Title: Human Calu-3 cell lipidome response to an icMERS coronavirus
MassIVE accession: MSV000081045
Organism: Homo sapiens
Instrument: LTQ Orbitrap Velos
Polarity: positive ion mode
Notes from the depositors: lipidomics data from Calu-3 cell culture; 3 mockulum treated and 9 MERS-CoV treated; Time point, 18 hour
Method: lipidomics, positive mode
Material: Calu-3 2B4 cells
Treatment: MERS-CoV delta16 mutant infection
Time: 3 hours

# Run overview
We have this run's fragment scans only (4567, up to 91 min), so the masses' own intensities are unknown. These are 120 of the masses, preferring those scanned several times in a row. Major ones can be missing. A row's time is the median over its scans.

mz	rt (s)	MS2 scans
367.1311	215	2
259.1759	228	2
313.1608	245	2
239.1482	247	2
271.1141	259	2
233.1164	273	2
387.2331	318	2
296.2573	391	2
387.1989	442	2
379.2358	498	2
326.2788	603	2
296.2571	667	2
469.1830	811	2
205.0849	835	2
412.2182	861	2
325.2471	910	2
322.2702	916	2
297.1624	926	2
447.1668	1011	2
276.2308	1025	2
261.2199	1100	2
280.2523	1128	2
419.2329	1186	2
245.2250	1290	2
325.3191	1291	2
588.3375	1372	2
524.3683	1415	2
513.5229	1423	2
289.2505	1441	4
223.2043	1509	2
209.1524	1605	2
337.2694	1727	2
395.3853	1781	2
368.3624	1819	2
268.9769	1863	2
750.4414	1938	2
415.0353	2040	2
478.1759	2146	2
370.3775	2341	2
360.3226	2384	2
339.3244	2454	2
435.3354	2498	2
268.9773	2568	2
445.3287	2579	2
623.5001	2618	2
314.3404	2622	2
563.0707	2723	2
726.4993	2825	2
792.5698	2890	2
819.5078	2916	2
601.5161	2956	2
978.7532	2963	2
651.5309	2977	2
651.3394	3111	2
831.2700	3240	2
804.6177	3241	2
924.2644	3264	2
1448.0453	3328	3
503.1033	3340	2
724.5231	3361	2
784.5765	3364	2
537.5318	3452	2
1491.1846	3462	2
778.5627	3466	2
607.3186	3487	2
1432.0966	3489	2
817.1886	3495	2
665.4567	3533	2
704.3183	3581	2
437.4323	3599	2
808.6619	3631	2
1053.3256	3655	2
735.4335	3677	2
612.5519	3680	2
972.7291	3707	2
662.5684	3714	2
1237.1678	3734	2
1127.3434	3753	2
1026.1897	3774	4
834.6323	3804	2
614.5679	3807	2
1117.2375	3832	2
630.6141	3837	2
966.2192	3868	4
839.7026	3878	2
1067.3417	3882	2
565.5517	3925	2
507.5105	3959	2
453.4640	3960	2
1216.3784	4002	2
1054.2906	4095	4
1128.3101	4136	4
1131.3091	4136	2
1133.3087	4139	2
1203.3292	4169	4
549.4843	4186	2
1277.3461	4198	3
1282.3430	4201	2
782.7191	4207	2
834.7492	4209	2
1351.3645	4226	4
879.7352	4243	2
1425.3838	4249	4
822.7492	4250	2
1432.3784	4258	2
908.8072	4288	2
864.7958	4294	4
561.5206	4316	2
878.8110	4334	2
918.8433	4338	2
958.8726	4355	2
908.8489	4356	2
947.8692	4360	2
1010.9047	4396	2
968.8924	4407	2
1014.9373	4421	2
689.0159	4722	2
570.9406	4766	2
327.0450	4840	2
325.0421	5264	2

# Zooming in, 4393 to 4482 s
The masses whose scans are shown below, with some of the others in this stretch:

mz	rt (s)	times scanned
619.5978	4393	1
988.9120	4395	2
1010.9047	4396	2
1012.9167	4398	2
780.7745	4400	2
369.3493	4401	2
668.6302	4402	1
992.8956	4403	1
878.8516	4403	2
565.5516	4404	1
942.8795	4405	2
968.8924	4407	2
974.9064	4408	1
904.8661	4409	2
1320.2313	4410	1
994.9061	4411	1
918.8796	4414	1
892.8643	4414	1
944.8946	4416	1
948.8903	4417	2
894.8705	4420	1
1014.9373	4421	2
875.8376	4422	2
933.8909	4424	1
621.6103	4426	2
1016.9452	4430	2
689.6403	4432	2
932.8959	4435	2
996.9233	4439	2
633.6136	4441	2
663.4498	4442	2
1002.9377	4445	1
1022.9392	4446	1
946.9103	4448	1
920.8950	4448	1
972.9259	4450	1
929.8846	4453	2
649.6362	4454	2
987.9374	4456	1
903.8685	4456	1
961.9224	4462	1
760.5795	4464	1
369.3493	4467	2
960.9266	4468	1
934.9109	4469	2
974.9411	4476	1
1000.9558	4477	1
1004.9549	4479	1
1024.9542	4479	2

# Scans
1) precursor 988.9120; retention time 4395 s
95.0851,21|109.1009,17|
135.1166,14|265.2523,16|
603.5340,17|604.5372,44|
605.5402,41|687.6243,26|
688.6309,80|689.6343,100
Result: Tentative composition C63H120NO6+. What was isolated is the M+2 isotope of that ion.

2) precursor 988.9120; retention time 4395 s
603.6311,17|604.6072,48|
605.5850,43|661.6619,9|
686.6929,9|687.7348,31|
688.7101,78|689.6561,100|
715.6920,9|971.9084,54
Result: Tentative composition C63H120NO6+. What was isolated is the M+2 isotope of that ion.

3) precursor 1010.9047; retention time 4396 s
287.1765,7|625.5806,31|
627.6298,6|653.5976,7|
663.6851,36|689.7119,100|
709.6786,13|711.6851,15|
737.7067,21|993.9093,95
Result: Composition C65H120NO6+; not identified further. Class: Glycerolipids. This scan alone may not settle the call.

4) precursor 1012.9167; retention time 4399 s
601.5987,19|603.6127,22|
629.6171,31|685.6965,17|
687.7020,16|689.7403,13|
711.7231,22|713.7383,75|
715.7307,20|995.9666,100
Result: Composition C65H122NO6+; not identified further. This scan alone may not settle the call.

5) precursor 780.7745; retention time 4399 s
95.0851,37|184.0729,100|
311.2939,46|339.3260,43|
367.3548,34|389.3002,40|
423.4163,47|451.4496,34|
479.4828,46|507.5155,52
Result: Fragments with one fitting formula: 95.0851 C7H11+. No formula scored well. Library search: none.

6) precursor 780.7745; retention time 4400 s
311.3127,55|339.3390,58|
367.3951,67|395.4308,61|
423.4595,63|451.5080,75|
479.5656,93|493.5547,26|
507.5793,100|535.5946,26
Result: Tentative composition C50H102NO4+. This scan alone may not settle the call.

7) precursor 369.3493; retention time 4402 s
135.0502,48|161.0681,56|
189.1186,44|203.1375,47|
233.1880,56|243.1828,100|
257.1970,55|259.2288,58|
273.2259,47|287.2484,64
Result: Composition C27H45+; not identified further. This scan alone may not settle the call. Some main peaks are unassigned, so the spectrum may be mixed.

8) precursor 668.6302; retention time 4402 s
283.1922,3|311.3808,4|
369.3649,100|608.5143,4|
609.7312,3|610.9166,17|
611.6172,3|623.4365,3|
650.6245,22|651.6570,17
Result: Tentative composition C45H82NO2+.

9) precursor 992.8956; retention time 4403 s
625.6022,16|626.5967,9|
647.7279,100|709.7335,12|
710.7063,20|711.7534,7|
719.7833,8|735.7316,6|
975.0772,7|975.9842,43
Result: Tentative composition C65H118NO5+. This scan alone may not settle the call.

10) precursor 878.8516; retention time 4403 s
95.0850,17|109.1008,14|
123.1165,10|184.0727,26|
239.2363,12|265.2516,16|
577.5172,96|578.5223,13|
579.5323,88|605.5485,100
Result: Tentative composition C56H112NO5+. This scan alone may not settle the call. Some main peaks are unassigned, so the spectrum may be mixed.

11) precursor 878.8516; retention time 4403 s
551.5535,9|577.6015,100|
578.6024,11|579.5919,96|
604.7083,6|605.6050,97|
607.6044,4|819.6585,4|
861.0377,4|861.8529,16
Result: Tentative composition C56H112NO5+. This scan alone may not settle the call.

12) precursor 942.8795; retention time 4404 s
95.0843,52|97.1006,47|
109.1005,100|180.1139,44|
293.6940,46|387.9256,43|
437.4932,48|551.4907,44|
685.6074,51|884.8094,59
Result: Peaks explained: 109.1005 C8H13+, 97.1006 C7H13+. Tentative composition C61H116NO5+.

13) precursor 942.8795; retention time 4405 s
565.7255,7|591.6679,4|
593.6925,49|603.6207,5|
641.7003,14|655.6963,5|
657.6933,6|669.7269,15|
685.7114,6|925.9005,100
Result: Tentative composition C61H116NO5+. This scan alone may not settle the call.

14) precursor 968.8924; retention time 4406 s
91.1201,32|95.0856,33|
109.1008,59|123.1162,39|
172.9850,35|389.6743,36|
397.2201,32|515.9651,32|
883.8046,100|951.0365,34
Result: Tentative composition C63H118NO5+. This scan alone may not settle the call.

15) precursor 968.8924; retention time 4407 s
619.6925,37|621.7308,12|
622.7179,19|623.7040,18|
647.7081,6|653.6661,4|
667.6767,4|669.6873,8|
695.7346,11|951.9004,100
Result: Tentative composition C63H118NO5+. This scan alone may not settle the call.

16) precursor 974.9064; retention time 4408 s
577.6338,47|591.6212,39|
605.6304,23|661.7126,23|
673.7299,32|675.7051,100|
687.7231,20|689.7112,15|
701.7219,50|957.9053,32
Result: Tentative composition C62H120NO6+.

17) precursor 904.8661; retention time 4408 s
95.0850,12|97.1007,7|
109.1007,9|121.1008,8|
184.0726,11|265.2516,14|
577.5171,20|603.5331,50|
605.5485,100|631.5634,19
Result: Tentative composition C58H114NO5+. This scan alone may not settle the call.

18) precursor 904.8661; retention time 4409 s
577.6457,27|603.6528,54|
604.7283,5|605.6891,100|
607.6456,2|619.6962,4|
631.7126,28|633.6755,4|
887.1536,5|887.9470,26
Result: Tentative composition C58H114NO5+. This scan alone may not settle the call.

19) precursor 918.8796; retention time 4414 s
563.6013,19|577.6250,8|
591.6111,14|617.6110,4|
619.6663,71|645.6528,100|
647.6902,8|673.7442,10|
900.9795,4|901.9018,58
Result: Assigned ions: 645.6528 C44H85O2+, 577.6250 C40H81O+. Tentative composition C59H116NO5+.

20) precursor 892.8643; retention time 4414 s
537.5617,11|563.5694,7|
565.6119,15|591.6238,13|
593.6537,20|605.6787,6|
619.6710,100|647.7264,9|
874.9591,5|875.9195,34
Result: Tentative composition C57H114NO5+.

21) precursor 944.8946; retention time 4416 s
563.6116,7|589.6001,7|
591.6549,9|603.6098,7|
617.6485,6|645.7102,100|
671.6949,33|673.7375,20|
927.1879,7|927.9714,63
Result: Tentative composition C61H118NO5+. This scan alone may not settle the call.

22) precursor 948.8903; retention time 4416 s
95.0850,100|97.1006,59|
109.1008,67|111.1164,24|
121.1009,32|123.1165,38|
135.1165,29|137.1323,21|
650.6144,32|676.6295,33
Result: Ion C60H118NO6+, likely [M+NH4]+ of C60H114O6; structure open.

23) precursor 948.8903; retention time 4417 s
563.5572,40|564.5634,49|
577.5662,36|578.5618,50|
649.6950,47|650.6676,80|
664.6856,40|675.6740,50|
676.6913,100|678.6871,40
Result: Tentative composition C60H118NO6+.

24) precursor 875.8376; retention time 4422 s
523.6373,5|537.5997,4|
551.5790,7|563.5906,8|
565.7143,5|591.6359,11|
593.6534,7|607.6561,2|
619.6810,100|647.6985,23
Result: Composition C57H111O5+; not identified further. This scan alone may not settle the call.

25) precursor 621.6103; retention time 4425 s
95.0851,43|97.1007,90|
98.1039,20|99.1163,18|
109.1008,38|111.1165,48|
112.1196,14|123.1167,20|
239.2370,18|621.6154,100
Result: Fragments with one fitting formula: 123.1167 C9H15+, 111.1165 C8H15+, 109.1008 C8H13+, 97.1007 C7H13+, 95.0851 C7H11+. No formula scored well. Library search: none.

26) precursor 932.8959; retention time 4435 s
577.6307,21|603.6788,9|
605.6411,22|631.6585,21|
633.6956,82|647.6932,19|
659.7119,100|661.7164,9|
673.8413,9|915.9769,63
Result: Tentative composition C60H118NO5+.

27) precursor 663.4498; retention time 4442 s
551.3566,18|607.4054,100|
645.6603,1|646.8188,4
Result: Composition C42H64O4P+; not identified further. This scan alone may not settle the call.

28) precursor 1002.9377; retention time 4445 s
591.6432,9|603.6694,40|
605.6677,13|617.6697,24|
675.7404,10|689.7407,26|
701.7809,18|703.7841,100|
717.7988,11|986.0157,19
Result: Tentative composition C64H124NO6+.

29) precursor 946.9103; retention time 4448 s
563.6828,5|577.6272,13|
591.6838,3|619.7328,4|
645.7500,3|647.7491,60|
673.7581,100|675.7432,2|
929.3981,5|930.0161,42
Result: Tentative composition C61H120NO5+.

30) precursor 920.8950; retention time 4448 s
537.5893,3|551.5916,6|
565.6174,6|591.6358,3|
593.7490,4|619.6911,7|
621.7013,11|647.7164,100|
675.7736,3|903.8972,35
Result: Tentative composition C59H118NO5+. This scan alone may not settle the call.

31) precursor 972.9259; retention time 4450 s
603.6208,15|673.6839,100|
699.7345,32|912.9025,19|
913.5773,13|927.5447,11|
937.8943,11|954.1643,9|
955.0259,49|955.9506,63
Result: Precursor loses H2O + NH3 to 937.8943. Assigned product ions: 937.8943 C63H117O4+, 699.7345 C49H95O+, 673.6839 C46H89O2+. Tentative composition C63H122NO5+.

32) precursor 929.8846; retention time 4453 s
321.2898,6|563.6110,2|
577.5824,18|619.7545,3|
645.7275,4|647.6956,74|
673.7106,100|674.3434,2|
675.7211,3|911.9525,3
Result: Tentative composition C61H117O5+. This scan alone may not settle the call.

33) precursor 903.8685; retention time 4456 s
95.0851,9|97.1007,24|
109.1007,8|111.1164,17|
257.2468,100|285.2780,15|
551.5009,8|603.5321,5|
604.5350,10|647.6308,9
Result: Peaks explained: 257.2468 C16H33O2+, 111.1164 C8H15+, 97.1007 C7H13+. Tentative composition C59H115O5+.

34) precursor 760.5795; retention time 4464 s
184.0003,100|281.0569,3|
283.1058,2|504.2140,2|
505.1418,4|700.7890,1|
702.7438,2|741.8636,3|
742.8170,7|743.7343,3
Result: A weak lead: PC 34:1, C42H82NO8P, [M+H]+.

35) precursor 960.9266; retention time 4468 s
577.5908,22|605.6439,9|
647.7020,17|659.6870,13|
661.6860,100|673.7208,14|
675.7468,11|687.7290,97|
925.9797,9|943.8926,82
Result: Tentative composition C62H122NO5+.

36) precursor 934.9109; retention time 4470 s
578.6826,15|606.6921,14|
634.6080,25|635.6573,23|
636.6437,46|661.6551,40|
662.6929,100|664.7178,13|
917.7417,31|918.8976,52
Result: Tentative composition C60H120NO5+. Class: Glycerolipids.

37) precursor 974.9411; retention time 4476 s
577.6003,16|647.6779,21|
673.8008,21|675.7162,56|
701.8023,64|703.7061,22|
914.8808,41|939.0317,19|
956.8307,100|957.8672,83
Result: Tentative composition C63H124NO5+. This scan alone may not settle the call.

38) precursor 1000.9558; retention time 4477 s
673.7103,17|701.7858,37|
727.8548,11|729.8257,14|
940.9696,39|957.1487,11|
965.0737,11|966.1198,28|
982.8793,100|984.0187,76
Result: Tentative composition C65H126NO5+. This scan alone may not settle the call.

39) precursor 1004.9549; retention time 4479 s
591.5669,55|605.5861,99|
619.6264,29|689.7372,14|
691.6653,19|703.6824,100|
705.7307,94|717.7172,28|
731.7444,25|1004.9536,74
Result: Tentative composition C64H126NO6+. This scan alone may not settle the call.

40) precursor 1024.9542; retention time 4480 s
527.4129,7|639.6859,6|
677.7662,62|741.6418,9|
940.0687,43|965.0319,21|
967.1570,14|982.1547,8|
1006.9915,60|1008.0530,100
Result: Tentative composition C67H126NO5+. This scan alone may not settle the call.

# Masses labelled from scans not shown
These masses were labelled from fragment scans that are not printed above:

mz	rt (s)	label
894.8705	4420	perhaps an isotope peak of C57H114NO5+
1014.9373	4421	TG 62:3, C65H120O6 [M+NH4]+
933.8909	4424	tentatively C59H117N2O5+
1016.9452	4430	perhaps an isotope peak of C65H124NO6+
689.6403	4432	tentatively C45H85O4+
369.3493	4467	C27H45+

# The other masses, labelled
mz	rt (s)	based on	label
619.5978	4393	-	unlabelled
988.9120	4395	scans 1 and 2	perhaps an isotope peak of C63H120NO6+
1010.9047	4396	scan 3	probably C65H120NO6+
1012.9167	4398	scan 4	probably C65H122NO6+
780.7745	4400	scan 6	tentatively C50H102NO4+
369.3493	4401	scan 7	probably C27H45+ (the spectrum may be mixed)
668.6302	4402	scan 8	tentatively C45H82NO2+
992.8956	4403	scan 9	tentatively C65H118NO5+
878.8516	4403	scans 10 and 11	tentatively C56H112NO5+ (the spectrum may be mixed)
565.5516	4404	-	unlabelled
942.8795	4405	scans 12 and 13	tentatively C61H116NO5+
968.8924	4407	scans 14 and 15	tentatively C63H118NO5+
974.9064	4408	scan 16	tentatively C62H120NO6+
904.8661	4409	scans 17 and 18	tentatively C58H114NO5+
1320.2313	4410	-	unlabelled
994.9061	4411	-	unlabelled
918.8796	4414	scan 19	tentatively C59H116NO5+
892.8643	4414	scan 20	tentatively C57H114NO5+
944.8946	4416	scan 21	tentatively C61H118NO5+
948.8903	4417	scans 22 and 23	probably C60H114O6 [M+NH4]+
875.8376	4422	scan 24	probably C57H111O5+
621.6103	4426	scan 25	unlabelled
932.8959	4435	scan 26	tentatively C60H118NO5+
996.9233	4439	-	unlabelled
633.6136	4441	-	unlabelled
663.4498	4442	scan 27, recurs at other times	probably C42H64O4P+ (perhaps background, or a peak's tail)
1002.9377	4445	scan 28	tentatively C64H124NO6+
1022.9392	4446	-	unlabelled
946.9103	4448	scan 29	tentatively C61H120NO5+
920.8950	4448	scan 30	tentatively C59H118NO5+
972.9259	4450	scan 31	tentatively C63H122NO5+
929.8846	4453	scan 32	tentatively C61H117O5+
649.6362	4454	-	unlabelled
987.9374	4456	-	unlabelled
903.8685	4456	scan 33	tentatively C59H115O5+
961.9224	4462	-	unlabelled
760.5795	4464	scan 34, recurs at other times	tentatively PC 34:1, C42H82NO8P [M+H]+ (perhaps background, or a peak's tail)
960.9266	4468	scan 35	tentatively C62H122NO5+
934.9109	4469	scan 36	tentatively C60H120NO5+
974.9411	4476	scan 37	tentatively C63H124NO5+
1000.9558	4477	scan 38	tentatively C65H126NO5+
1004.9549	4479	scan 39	tentatively C64H126NO6+
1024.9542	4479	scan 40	tentatively C67H126NO5+